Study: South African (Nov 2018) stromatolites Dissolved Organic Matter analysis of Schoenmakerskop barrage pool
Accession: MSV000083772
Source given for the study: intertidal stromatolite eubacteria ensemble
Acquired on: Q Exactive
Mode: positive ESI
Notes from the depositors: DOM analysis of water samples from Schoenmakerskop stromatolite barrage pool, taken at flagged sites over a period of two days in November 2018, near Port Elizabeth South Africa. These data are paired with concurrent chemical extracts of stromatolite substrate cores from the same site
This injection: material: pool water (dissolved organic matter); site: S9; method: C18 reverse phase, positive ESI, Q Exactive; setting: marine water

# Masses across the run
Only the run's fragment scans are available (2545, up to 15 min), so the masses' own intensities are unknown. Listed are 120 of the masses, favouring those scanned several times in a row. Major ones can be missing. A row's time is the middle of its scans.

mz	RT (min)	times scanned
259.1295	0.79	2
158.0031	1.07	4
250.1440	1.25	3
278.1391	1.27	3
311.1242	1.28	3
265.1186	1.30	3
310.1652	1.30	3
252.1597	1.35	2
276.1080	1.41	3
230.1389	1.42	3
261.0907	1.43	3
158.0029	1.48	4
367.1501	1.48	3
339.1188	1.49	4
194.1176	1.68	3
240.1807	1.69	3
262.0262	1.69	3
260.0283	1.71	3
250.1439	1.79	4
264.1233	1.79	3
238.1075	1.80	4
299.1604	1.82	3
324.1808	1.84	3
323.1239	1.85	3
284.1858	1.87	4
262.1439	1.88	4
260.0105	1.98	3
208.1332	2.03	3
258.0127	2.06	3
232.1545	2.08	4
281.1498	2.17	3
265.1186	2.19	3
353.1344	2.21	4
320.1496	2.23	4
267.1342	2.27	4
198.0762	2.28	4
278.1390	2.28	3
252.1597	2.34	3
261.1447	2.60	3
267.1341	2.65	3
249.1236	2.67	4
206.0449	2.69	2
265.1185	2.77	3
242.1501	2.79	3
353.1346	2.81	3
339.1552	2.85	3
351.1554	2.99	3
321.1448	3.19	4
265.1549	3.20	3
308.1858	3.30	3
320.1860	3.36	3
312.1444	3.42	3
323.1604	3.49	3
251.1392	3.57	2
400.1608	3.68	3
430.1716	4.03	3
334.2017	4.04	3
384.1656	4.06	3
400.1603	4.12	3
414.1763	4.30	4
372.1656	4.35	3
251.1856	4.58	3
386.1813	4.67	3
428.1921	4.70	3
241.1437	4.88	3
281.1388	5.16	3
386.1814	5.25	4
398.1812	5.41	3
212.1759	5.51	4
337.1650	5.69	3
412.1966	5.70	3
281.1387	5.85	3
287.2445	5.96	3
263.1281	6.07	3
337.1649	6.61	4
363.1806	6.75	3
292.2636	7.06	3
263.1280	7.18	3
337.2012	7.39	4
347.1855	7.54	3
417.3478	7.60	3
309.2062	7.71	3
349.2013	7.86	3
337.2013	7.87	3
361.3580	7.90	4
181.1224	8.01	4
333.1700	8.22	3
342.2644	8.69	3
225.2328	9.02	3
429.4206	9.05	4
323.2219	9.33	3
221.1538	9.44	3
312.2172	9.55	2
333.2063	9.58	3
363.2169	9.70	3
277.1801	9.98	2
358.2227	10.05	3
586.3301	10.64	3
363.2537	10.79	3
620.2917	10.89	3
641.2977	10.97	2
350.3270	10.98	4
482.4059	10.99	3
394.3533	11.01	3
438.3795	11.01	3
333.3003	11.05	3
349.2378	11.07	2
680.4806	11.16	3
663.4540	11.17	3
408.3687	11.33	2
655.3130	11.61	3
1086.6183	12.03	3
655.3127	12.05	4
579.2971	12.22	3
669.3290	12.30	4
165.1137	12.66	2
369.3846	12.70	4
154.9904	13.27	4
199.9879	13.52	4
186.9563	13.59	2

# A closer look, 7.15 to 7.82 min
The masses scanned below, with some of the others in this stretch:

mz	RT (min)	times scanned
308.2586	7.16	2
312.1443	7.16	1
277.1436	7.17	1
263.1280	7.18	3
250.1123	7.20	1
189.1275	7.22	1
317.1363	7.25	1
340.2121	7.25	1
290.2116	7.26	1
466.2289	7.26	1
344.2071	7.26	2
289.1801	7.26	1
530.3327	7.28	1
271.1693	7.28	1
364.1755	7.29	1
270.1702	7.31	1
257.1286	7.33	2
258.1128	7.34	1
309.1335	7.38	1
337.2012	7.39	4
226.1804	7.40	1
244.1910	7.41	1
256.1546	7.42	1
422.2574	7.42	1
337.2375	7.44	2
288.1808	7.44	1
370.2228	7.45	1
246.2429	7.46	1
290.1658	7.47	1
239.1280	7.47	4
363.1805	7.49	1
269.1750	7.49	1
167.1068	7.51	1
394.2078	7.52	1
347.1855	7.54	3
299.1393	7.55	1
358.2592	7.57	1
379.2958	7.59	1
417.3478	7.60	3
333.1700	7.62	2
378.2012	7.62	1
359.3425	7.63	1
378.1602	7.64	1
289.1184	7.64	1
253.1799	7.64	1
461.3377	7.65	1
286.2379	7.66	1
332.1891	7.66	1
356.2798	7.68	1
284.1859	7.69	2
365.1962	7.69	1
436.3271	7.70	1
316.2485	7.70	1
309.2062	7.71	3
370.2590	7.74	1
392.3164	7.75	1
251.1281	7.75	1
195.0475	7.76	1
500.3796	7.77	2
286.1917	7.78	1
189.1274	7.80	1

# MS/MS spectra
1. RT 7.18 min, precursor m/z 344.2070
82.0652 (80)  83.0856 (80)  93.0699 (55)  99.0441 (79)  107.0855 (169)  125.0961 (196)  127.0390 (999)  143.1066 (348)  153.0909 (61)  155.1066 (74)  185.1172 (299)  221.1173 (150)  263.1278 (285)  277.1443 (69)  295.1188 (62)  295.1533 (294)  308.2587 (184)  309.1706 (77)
Ion C17H30NO6+, likely [M+NH4]+ of C17H26O6; structure open. Estimated probability 0.99.
Fragment ions: 83.0856 C6H11+ | 93.0699 C7H9+ | 99.0441 C5H7O2+ | 107.0855 C8H11+ | 125.0961 C8H13O+ | 127.0390 C6H7O3+ | 143.1066 C8H15O2+ | 153.0909 C9H13O2+ loss of C8H17NO4 | 155.1066 C9H15O2+ loss of C8H15NO4 | 185.1172 C10H17O3+ loss of C7H13NO3 | 263.1278 C15H19O4+ | 277.1443 C16H21O4+ | 295.1533 C16H23O5+ | 309.1706 C17H25O5+ loss of H2O + NH3

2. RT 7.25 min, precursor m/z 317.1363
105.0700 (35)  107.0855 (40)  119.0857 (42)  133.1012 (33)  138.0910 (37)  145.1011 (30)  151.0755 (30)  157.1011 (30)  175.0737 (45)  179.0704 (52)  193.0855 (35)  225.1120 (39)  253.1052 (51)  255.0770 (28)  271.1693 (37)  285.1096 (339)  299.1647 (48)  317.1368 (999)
Ion C16H22NaO5+, likely [M+Na]+ of C16H22O5; structure open. Estimated probability 0.98.
Fragment ions: 105.0700 C8H9+ | 107.0855 C8H11+ | 119.0857 C9H11+ loss of C7H11NaO5 | 133.1012 C10H13+ loss of C6H9NaO5 | 145.1011 C11H13+ loss of C5H9NaO5 | 151.0755 C9H11O2+ loss of C7H11NaO3 | 157.1011 C12H13+ loss of C4H9NaO5 | 175.0737 C9H12NaO2+ loss of C7H10O3 | 179.0704 C10H11O3+ loss of C6H11NaO2 | 193.0855 C11H13O3+ loss of C5H9NaO2 | 225.1120 C12H17O4+ loss of C4H5NaO | 253.1052 C11H18NaO5+ loss of C5H4 | 285.1096 C15H18NaO4+ loss of CH4O | 317.1368 C16H22NaO5+ precursor

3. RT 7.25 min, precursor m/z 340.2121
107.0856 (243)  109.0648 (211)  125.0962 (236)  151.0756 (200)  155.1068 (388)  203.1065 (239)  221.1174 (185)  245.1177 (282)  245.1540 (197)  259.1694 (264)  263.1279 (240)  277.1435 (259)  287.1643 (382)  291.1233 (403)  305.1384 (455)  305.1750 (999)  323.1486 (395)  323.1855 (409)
Ion C18H30NO5+, likely [M+NH4]+ of C18H26O5; structure open. Estimated probability 0.96.
Fragment ions: 107.0856 C8H11+ | 109.0648 C7H9O+ | 125.0962 C8H13O+ | 151.0756 C9H11O2+ loss of C9H19NO3 | 155.1068 C9H15O2+ loss of C9H15NO3 | 221.1174 C13H17O3+ loss of C5H13NO2 | 245.1177 C15H17O3+ | 245.1540 C16H21O2+ | 259.1694 C17H23O2+ | 263.1279 C15H19O4+ | 277.1435 C16H21O4+ | 287.1643 C18H23O3+ loss of 2 H2O + NH3 | 305.1750 C18H25O4+ loss of H2O + NH3 | 323.1855 C18H27O5+ loss of NH3

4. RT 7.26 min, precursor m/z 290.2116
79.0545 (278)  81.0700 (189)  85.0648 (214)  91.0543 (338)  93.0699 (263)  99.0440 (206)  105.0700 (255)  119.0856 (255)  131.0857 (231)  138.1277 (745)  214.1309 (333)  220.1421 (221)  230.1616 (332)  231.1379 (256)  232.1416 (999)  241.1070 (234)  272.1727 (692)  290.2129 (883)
Tentative composition C18H28NO2+. Estimated probability 0.81.
Fragment ions: 79.0545 C6H7+ | 81.0700 C6H9+ | 85.0648 C5H9O+ | 91.0543 C7H7+ loss of C11H21NO2 | 93.0699 C7H9+ loss of C11H19NO2 | 99.0440 C5H7O2+ loss of C13H21N | 105.0700 C8H9+ loss of C10H19NO2 | 119.0856 C9H11+ loss of C9H17NO2 | 131.0857 C10H11+ loss of C8H17NO2 | 138.1277 C9H16N+ loss of C9H12O2 | 231.1379 C15H19O2+ loss of C3H9N | 290.2129 C18H28NO2+ precursor

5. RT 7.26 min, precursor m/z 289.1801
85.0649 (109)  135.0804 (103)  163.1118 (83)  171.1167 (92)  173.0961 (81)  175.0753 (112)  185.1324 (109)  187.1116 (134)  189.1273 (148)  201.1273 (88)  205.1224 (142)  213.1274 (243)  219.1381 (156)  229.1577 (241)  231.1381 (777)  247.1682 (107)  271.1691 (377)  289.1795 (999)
The ion is C18H25O3+. Estimated probability 1.00.
Fragment ions: 85.0649 C5H9O+ | 135.0804 C9H11O+ loss of C9H14O2 | 163.1118 C11H15O+ loss of C7H10O2 | 171.1167 C13H15+ loss of C5H10O3 | 173.0961 C12H13O+ loss of C6H12O2 | 175.0753 C11H11O2+ loss of C7H14O | 185.1324 C14H17+ loss of C4H8O3 | 187.1116 C13H15O+ loss of C5H10O2 | 189.1273 C13H17O+ loss of C5H8O2 | 201.1273 C14H17O+ loss of C4H8O2 | 205.1224 C13H17O2+ loss of C5H8O | 213.1274 C15H17O+ loss of C3H8O2 | 219.1381 C14H19O2+ loss of C4H6O | 229.1577 C16H21O+ loss of C2H4O2 | 231.1381 C15H19O2+ loss of C3H6O | 271.1691 C18H23O2+ loss of H2O | 289.1795 C18H25O3+ precursor

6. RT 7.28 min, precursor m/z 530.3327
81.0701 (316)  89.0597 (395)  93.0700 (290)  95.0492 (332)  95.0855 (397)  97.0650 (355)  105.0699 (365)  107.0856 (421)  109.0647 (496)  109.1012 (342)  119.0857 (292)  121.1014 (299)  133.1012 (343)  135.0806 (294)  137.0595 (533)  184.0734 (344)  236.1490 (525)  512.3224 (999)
Formula C27H47NO9 ([M+H]+), rings plus double bonds: 5. No structure assigned.
Fragment ions: 81.0701 C6H9+ | 89.0597 C4H9O2+ | 93.0700 C7H9+ | 95.0492 C6H7O+ | 95.0855 C7H11+ | 97.0650 C6H9O+ | 105.0699 C8H9+ | 107.0856 C8H11+ | 109.0647 C7H9O+ | 109.1012 C8H13+ | 119.0857 C9H11+ | 121.1014 C9H13+ | 133.1012 C10H13+ | 135.0806 C9H11O+ | 137.0595 C8H9O2+ | 236.1490 C10H22NO5+ | 512.3224 C27H46NO8+ loss of H2O

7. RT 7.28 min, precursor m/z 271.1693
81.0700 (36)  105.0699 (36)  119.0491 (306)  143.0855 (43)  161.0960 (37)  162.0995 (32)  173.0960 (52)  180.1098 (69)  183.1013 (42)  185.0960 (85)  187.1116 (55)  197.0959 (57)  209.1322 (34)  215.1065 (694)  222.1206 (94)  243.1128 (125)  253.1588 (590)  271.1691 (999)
The ion is C18H23O2+. Estimated probability 1.00.
Fragment ions: 81.0700 C6H9+ loss of C12H14O2 | 105.0699 C8H9+ loss of C10H14O2 | 119.0491 C8H7O+ loss of C10H16O | 143.0855 C11H11+ loss of C7H12O2 | 161.0960 C11H13O+ loss of C7H10O | 173.0960 C12H13O+ loss of C6H10O | 185.0960 C13H13O+ loss of C5H10O | 187.1116 C13H15O+ loss of C5H8O | 197.0959 C14H13O+ loss of C4H10O | 209.1322 C16H17+ loss of C2H6O2 | 215.1065 C14H15O2+ loss of C4H8 | 253.1588 C18H21O+ loss of H2O | 271.1691 C18H23O2+ precursor

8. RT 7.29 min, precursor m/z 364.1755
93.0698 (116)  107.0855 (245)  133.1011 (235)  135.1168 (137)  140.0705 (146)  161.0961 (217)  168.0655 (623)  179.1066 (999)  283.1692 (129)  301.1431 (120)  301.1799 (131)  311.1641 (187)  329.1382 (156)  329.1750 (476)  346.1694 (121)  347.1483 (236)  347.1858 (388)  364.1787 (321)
The ion is C19H26NO6+. Estimated probability 0.99.
Fragment ions: 93.0698 C7H9+ | 107.0855 C8H11+ | 133.1011 C10H13+ | 135.1168 C10H15+ | 161.0961 C11H13O+ | 168.0655 C8H10NO3+ loss of C11H16O3 | 179.1066 C11H15O2+ loss of C8H11NO4 | 301.1431 C18H21O4+ loss of CH5NO2 | 329.1382 C19H21O5+ loss of H2O + NH3 | 347.1483 C19H23O6+ loss of NH3 | 364.1787 C19H26NO6+ precursor

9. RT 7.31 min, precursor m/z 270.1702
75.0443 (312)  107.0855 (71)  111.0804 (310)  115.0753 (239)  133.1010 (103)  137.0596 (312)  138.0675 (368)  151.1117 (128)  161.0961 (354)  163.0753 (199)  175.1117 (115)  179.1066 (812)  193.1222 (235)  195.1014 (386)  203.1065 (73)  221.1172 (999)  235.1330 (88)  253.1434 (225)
The ion is C14H24NO4+. Estimated probability 1.00.
Fragment ions: 75.0443 C3H7O2+ loss of C11H17NO2 | 107.0855 C8H11+ loss of C6H13NO4 | 111.0804 C7H11O+ loss of C7H13NO3 | 115.0753 C6H11O2+ loss of C8H13NO2 | 133.1010 C10H13+ loss of C4H11NO4 | 137.0596 C8H9O2+ loss of C6H15NO2 | 138.0675 C8H10O2+• | 151.1117 C10H15O+ loss of C4H9NO3 | 161.0961 C11H13O+ | 175.1117 C12H15O+ | 179.1066 C11H15O2+ loss of C3H9NO2 | 193.1222 C12H17O2+ loss of C2H7NO2 | 195.1014 C11H15O3+ loss of C3H9NO | 203.1065 C13H15O2+ | 221.1172 C13H17O3+ | 235.1330 C14H19O3+ loss of H2O + NH3 | 253.1434 C14H21O4+ loss of NH3

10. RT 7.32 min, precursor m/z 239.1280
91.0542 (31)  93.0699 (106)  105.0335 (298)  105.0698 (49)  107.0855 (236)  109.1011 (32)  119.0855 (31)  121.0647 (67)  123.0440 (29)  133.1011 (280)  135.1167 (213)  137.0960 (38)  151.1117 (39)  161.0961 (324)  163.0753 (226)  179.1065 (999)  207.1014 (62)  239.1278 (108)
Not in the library, but it fragments like Loliolide (CC1(C)CC(O)CC2(C)OC(=O)C=C12) offset by +42.0106 = +C2H2O. Formula C13H18O4, [M+H]+. Suggests an acetyl group added. Treat the relationship as a lead only.
Fragment ions: 91.0542 C7H7+ loss of C6H12O4 | 93.0699 C7H9+ loss of C6H10O4 | 105.0698 C8H9+ loss of C5H10O4 | 107.0855 C8H11+ loss of C5H8O4 | 109.1011 C8H13+ loss of C5H6O4 | 119.0855 C9H11+ loss of C4H8O4 | 121.0647 C8H9O+ loss of C5H10O3 | 123.0440 C7H7O2+ loss of C6H12O2 | 133.1011 C10H13+ loss of C3H6O4 | 135.1167 C10H15+ loss of C3H4O4 | 137.0960 C9H13O+ loss of C4H6O3 | 151.1117 C10H15O+ loss of C3H4O3 | 161.0961 C11H13O+ loss of C2H6O3 | 163.0753 C10H11O2+ loss of C3H8O2 | 179.1065 C11H15O2+ loss of C2H4O2 | 239.1278 C13H19O4+ precursor

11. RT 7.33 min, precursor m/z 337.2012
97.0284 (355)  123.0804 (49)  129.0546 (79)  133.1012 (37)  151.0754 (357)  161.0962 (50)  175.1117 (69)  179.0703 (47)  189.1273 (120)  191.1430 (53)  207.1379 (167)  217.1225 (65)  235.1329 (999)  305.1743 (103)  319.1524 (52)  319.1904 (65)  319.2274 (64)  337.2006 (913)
Ion C19H29O5+, likely [M+H]+ of C19H28O5; structure open. Estimated probability 0.84.
Fragment ions: 97.0284 C5H5O2+ | 123.0804 C8H11O+ | 129.0546 C6H9O3+ | 151.0754 C9H11O2+ loss of C10H18O3 | 161.0962 C11H13O+ loss of C8H16O4 | 175.1117 C12H15O+ loss of C7H14O4 | 179.0703 C10H11O3+ loss of C9H18O2 | 189.1273 C13H17O+ loss of C6H12O4 | 191.1430 C13H19O+ loss of C6H10O4 | 207.1379 C13H19O2+ loss of C6H10O3 | 217.1225 C14H17O2+ loss of C5H12O3 | 235.1329 C14H19O3+ loss of C5H10O2 | 305.1743 C18H25O4+ loss of CH4O | 319.1904 C19H27O4+ loss of H2O | 337.2006 C19H29O5+ precursor

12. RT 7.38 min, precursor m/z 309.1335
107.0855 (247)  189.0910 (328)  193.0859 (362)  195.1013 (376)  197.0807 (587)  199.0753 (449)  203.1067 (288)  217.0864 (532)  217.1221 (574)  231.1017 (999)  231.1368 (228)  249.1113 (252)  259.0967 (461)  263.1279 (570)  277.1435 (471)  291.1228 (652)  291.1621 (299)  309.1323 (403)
Ion C16H21O6+, likely [M+H]+ of C16H20O6; structure open. Estimated probability 0.83.
Fragment ions: 107.0855 C8H11+ | 189.0910 C12H13O2+ loss of C4H8O4 | 193.0859 C11H13O3+ loss of C5H8O3 | 195.1013 C11H15O3+ loss of C5H6O3 | 197.0807 C10H13O4+ loss of C6H8O2 | 199.0753 C13H11O2+ | 203.1067 C13H15O2+ loss of C3H6O4 | 217.0864 C13H13O3+ loss of C3H8O3 | 217.1221 C14H17O2+ loss of C2H4O4 | 231.1017 C14H15O3+ loss of C2H6O3 | 249.1113 C14H17O4+ loss of C2H4O2 | 259.0967 C15H15O4+ | 263.1279 C15H19O4+ loss of CH2O2 | 291.1228 C16H19O5+ loss of H2O | 309.1323 C16H21O6+ precursor

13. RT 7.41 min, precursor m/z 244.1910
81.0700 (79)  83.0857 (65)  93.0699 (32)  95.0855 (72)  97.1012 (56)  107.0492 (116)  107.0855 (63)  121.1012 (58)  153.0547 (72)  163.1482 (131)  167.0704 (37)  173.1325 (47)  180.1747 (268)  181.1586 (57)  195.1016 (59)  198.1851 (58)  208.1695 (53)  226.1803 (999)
Ion C13H26NO3+, likely [M+H]+ of C13H25NO3; structure open. Estimated probability 0.97. Class: Fatty Acyls.
Fragment ions: 81.0700 C6H9+ loss of C7H17NO3 | 83.0857 C6H11+ loss of C7H15NO3 | 95.0855 C7H11+ loss of C6H15NO3 | 97.1012 C7H13+ loss of C6H13NO3 | 107.0492 C7H7O+ | 107.0855 C8H11+ | 121.1012 C9H13+ | 163.1482 C12H19+ | 173.1325 C13H17+ | 180.1747 C12H22N+ loss of CH2O2 + H2O | 181.1586 C12H21O+ loss of CH5NO2 | 198.1851 C12H24NO+ loss of CH2O2 | 208.1695 C13H22NO+ loss of 2 H2O | 226.1803 C13H24NO2+ loss of H2O
Structure candidates for C13H25NO3 [M+H]+, most likely first: 13-amino-13-oxotridecanoic acid, NC(=O)CCCCCCCCCCCC(=O)O (in silico): 21% | not listed: 79%

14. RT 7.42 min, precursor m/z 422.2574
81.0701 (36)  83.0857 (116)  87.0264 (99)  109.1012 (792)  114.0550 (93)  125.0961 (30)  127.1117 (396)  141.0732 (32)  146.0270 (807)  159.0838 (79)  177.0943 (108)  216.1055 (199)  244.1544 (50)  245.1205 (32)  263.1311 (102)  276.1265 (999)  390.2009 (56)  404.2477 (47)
Ion C20H40NO6S+, likely [M+H]+ of C20H39NO6S; structure open. Estimated probability 0.87. Class: Carboxylic acids and derivatives.
Fragment ions: 83.0857 C6H11+ | 87.0264 C4H7S+ | 109.1012 C8H13+ | 114.0550 C5H8NO2+ | 127.1117 C8H15O+ | 146.0270 C5H8NO2S+ | 159.0838 C8H15OS+ | 177.0943 C8H17O2S+ | 216.1055 C10H18NO2S+ | 244.1544 C12H22NO4+ loss of C8H18O2S | 263.1311 C12H23O4S+ loss of C8H17NO2 | 276.1265 C12H22NO4S+ loss of C8H18O2 | 404.2477 C20H38NO5S+ loss of H2O

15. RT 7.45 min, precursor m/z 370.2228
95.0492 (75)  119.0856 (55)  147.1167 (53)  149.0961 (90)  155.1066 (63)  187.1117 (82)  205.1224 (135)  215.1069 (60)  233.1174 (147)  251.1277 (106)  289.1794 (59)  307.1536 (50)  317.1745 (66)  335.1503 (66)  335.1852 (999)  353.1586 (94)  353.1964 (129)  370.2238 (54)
Ion C19H32NO6+, likely [M+NH4]+ of C19H28O6; structure open. Estimated probability 0.94.
Fragment ions: 95.0492 C6H7O+ | 119.0856 C9H11+ | 147.1167 C11H15+ | 149.0961 C10H13O+ | 155.1066 C9H15O2+ | 187.1117 C13H15O+ | 205.1224 C13H17O2+ loss of C6H15NO4 | 251.1277 C14H19O4+ loss of C5H13NO2 | 289.1794 C18H25O3+ | 307.1536 C17H23O5+ | 317.1745 C19H25O4+ loss of 2 H2O + NH3 | 335.1852 C19H27O5+ loss of H2O + NH3 | 353.1964 C19H29O6+ loss of NH3 | 370.2238 C19H32NO6+ precursor

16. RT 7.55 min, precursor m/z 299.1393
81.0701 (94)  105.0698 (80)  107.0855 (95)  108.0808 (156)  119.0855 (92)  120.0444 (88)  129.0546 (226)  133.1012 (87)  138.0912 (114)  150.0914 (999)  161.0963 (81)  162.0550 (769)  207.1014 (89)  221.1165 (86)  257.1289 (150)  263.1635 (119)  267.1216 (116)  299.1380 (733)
The ion is C17H19N2O3+. Estimated probability 0.94.
Fragment ions: 81.0701 C6H9+ | 105.0698 C8H9+ loss of C9H10N2O3 | 107.0855 C8H11+ loss of C9H8N2O3 | 108.0808 C7H10N+ loss of C10H9NO3 | 119.0855 C9H11+ loss of C8H8N2O3 | 120.0444 C7H6NO+ loss of C10H13NO2 | 129.0546 C6H9O3+ loss of C11H10N2 | 133.1012 C10H13+ loss of C7H6N2O3 | 138.0912 C8H12NO+ loss of C9H7NO2 | 150.0914 C9H12NO+ loss of C8H7NO2 | 161.0963 C11H13O+ loss of C6H6N2O2 | 162.0550 C9H8NO2+ loss of C8H11NO | 207.1014 C12H15O3+ loss of C5H4N2 | 221.1165 C13H17O3+ loss of C4H2N2 | 257.1289 C15H17N2O2+ loss of C2H2O | 299.1380 C17H19N2O3+ precursor

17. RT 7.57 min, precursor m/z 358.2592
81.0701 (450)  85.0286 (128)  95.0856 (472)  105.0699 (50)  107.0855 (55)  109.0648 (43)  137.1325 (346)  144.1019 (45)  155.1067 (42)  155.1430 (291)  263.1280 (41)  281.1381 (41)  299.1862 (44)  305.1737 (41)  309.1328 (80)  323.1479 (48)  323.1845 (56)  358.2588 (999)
The ion is C19H36NO5+. Estimated probability 0.98.
Fragment ions: 81.0701 C6H9+ | 85.0286 C4H5O2+ | 95.0856 C7H11+ | 105.0699 C8H9+ | 107.0855 C8H11+ | 109.0648 C7H9O+ | 137.1325 C10H17+ | 144.1019 C7H14NO2+ | 155.1067 C9H15O2+ | 155.1430 C10H19O+ | 299.1862 C16H27O5+ loss of C3H9N | 358.2588 C19H36NO5+ precursor

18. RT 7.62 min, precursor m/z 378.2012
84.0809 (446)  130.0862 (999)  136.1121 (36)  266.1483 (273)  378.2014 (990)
Low-mass fragments fit 130.0862 C6H12NO2+, 84.0809 C5H10N+. Possible markers: 84.0809 (lysine or pipecolate immonium).

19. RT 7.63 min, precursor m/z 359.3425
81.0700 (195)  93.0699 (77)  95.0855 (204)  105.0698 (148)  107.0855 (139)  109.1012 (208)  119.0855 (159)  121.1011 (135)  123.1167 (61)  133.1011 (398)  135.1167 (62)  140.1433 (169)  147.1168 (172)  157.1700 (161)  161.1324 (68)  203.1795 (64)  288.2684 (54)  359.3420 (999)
Ion C24H43N2+, likely [M+H]+ of C24H42N2; structure open. Estimated probability 0.84.
Fragment ions: 81.0700 C6H9+ | 93.0699 C7H9+ | 95.0855 C7H11+ | 105.0698 C8H9+ | 107.0855 C8H11+ | 109.1012 C8H13+ | 119.0855 C9H11+ | 121.1011 C9H13+ | 123.1167 C9H15+ | 133.1011 C10H13+ | 135.1167 C10H15+ | 140.1433 C9H18N+ | 147.1168 C11H15+ | 157.1700 C9H21N2+ | 161.1324 C12H17+ loss of C12H26N2 | 203.1795 C15H23+ loss of C9H20N2 | 288.2684 C20H34N+ loss of C4H9N | 359.3420 C24H43N2+ precursor

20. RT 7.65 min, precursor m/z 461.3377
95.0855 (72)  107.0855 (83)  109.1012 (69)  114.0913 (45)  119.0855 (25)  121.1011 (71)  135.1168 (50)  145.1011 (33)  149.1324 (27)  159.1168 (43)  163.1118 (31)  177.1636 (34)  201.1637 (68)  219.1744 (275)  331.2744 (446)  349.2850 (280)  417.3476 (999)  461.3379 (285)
The ion is C27H45N2O4+. Estimated probability 0.95.
Fragment ions: 95.0855 C7H11+ | 107.0855 C8H11+ | 109.1012 C8H13+ | 114.0913 C6H12NO+ | 121.1011 C9H13+ | 135.1168 C10H15+ | 159.1168 C12H15+ | 201.1637 C15H21+ | 219.1744 C15H23O+ | 331.2744 C21H35N2O+ loss of C6H10O3 | 349.2850 C21H37N2O2+ loss of C6H8O2 | 417.3476 C26H45N2O2+ loss of CO2 | 461.3379 C27H45N2O4+ precursor

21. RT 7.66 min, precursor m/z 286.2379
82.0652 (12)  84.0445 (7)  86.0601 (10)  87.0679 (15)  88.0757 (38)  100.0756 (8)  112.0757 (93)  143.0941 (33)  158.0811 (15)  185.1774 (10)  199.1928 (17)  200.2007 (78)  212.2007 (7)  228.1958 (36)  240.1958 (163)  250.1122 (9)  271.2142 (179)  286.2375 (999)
Tentative composition C16H32NO3+. Estimated probability 0.75.
Fragment ions: 82.0652 C5H8N+ | 86.0601 C4H8NO+ | 88.0757 C4H10NO+ loss of C12H22O2 | 100.0756 C5H10NO+ loss of C11H22O2 | 112.0757 C6H10NO+ loss of C10H22O2 | 158.0811 C7H12NO3+ loss of C9H20 | 200.2007 C12H26NO+ loss of C4H6O2 | 228.1958 C13H26NO2+ loss of C3H6O | 240.1958 C14H26NO2+ loss of C2H6O | 286.2375 C16H32NO3+ precursor

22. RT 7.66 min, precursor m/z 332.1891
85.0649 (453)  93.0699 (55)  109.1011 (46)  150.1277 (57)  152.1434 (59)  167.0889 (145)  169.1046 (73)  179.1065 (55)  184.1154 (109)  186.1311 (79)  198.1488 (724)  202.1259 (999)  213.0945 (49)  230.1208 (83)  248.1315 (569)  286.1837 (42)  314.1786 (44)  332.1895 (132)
Ion C16H30NO4S+, likely [M+H]+ of C16H29NO4S; structure open. Estimated probability 0.88.
Fragment ions: 85.0649 C5H9O+ | 93.0699 C7H9+ | 109.1011 C8H13+ | 150.1277 C10H16N+ loss of C6H14O4S | 152.1434 C10H18N+ loss of C6H12O4S | 167.0889 C10H15S+ loss of C6H15NO4 | 169.1046 C10H17S+ loss of C6H13NO4 | 179.1065 C11H15O2+ | 184.1154 C10H18NS+ loss of C6H12O4 | 186.1311 C10H20NS+ loss of C6H10O4 | 198.1488 C11H20NO2+ loss of C5H10O2S | 202.1259 C10H20NOS+ loss of C6H10O3 | 213.0945 C11H17O2S+ loss of C5H13NO2 | 230.1208 C11H20NO2S+ loss of C5H10O2 | 248.1315 C11H22NO3S+ loss of C5H8O | 286.1837 C15H28NO2S+ loss of CH2O2 | 314.1786 C16H28NO3S+ loss of H2O | 332.1895 C16H30NO4S+ precursor

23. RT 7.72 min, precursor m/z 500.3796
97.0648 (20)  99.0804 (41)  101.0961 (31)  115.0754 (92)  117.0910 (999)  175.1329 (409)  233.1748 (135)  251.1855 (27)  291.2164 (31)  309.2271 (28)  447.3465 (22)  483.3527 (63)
[M+NH4]+ of C24H50O9, probably PPG (8), CC(O)COC(C)COC(C)COC(C)COC(C)COC(C)COC(C)COC(C)CO. Estimated probability 0.77.
Fragment ions: 99.0804 C6H11O+ | 115.0754 C6H11O2+ | 117.0910 C6H13O2+ | 175.1329 C9H19O3+ | 233.1748 C12H25O4+ | 483.3527 C24H51O9+ loss of NH3
Structure candidates for C24H50O9 [M+NH4]+, most likely first: PPG (8), CC(O)COC(C)COC(C)COC(C)COC(C)COC(C)COC(C)COC(C)CO: 77% | OCCCOCCCOCCCOCCCOCCCOCCCOCCCOCCCO: 5% | CC(O)COC(C)COC(C)COC(C)COCC(C)OCC(C)OCC(C)OCC(C)O: 4% | not listed: 14%

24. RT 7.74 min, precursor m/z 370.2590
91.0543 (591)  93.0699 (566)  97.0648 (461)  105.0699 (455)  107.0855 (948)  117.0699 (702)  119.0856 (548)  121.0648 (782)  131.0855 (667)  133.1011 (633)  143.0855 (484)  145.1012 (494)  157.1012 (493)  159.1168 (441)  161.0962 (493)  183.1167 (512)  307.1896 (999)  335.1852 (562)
Ion C20H36NO5+, likely [M+NH4]+ of C20H32O5; structure open. Estimated probability 0.95.
Fragment ions: 91.0543 C7H7+ | 93.0699 C7H9+ | 97.0648 C6H9O+ | 105.0699 C8H9+ | 107.0855 C8H11+ | 117.0699 C9H9+ | 119.0856 C9H11+ | 121.0648 C8H9O+ | 131.0855 C10H11+ | 133.1011 C10H13+ | 143.0855 C11H11+ | 145.1012 C11H13+ | 157.1012 C12H13+ | 159.1168 C12H15+ | 161.0962 C11H13O+ | 183.1167 C14H15+ | 307.1896 C18H27O4+

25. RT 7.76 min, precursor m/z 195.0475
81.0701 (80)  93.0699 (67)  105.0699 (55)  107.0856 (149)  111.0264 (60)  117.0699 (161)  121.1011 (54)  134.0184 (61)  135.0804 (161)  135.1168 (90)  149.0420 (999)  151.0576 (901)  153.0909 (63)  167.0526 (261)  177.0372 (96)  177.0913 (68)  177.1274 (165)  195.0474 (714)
The ion is C10H11O2S+. Estimated probability 0.99.
Fragment ions: 81.0701 C6H9+ loss of C4H2O2S | 93.0699 C7H9+ loss of C3H2O2S | 105.0699 C8H9+ loss of C2H2O2S | 107.0856 C8H11+ loss of C2O2S | 111.0264 C6H7S+ loss of C4H4O2 | 117.0699 C9H9+ loss of CH2O2S | 135.0804 C9H11O+ loss of COS | 149.0420 C9H9S+ loss of CH2O2 | 151.0576 C9H11S+ loss of CO2 | 167.0526 C9H11OS+ loss of CO | 177.0372 C10H9OS+ loss of H2O | 195.0474 C10H11O2S+ precursor

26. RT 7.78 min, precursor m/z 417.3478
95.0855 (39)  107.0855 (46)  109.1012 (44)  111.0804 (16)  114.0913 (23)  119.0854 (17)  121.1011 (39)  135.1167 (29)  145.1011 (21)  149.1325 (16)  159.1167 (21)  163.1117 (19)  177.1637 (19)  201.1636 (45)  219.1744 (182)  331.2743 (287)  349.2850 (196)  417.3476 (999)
Precursor loses C5H8 to 349.2850. Tentative formulas, best first: C26H45N2O2+ 0.78. The first would be C26H44N2O2 as [M+H]+. If C26H45N2O2+: assigned product ions: 349.2850 C21H37N2O2+, 331.2743 C21H35N2O+, 219.1744 C15H23O+, 201.1636 C15H21+, 177.1637 C13H21+, 163.1117 C11H15O+, 159.1167 C12H15+, 149.1325 C11H17+, 145.1011 C11H13+, 135.1167 C10H15+, 121.1011 C9H13+, 119.0854 C9H11+, 114.0913 C6H12NO+, 111.0804 C7H11O+, 109.1012 C8H13+, 107.0855 C8H11+, 95.0855 C7H11+.

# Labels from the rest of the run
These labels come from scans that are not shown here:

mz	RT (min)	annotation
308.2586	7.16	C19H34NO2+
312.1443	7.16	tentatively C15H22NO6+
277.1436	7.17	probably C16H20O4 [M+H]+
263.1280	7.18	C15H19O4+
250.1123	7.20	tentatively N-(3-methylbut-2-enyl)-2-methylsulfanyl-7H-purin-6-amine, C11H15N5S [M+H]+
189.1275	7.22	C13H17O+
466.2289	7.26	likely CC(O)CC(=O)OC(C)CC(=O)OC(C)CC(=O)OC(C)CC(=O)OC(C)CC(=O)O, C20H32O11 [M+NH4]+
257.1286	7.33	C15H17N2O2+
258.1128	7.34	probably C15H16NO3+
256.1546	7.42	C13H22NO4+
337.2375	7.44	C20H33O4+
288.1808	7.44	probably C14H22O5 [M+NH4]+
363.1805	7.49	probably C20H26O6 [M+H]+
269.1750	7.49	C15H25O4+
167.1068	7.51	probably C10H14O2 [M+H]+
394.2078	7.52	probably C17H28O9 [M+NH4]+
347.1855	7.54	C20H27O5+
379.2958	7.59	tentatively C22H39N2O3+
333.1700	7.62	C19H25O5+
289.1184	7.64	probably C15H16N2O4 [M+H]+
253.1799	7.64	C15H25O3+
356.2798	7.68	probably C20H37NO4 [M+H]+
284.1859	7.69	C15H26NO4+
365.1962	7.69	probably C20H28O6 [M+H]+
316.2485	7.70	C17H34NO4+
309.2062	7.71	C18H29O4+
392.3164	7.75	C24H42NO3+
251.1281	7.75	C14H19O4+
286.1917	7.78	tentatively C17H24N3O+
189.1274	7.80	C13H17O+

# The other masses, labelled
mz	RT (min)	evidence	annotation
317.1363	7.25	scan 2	probably C16H22O5 [M+Na]+
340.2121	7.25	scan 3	probably C18H26O5 [M+NH4]+
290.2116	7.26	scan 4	tentatively C18H28NO2+
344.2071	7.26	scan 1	probably C17H26O6 [M+NH4]+
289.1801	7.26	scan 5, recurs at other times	C18H25O3+ (perhaps background, or a peak's tail)
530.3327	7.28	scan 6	probably C27H47NO9 [M+H]+
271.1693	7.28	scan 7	C18H23O2+
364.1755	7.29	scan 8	C19H26NO6+
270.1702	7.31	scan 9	C14H24NO4+
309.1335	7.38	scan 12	probably C16H20O6 [M+H]+
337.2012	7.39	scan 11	probably C19H28O5 [M+H]+
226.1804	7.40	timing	probably [M+H-H2O]+ of the molecule that gives 244.1910 (C13H25NO3)
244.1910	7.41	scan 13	probably C13H25NO3 [M+H]+
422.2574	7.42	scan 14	probably C20H39NO6S [M+H]+
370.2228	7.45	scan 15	probably C19H28O6 [M+NH4]+
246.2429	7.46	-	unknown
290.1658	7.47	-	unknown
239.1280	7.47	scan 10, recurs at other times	probably C13H18O4 [M+H]+ (perhaps background, or a peak's tail)
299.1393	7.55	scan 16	C17H19N2O3+
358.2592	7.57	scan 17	C19H36NO5+
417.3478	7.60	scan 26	unknown
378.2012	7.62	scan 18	unknown
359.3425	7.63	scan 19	probably C24H42N2 [M+H]+
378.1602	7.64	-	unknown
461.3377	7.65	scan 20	C27H45N2O4+
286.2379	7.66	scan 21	tentatively C16H32NO3+
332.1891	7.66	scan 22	probably C16H29NO4S [M+H]+
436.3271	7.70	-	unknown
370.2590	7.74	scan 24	probably C20H32O5 [M+NH4]+
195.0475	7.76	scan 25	C10H11O2S+
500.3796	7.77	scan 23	likely PPG (8), C24H50O9 [M+NH4]+, usually a lab contaminant

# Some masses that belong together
- At 7.41 min, 2 masses probably come from one molecule, C13H25NO3: 244.1910 [M+H]+ and 226.1804 [M+H-H2O]+.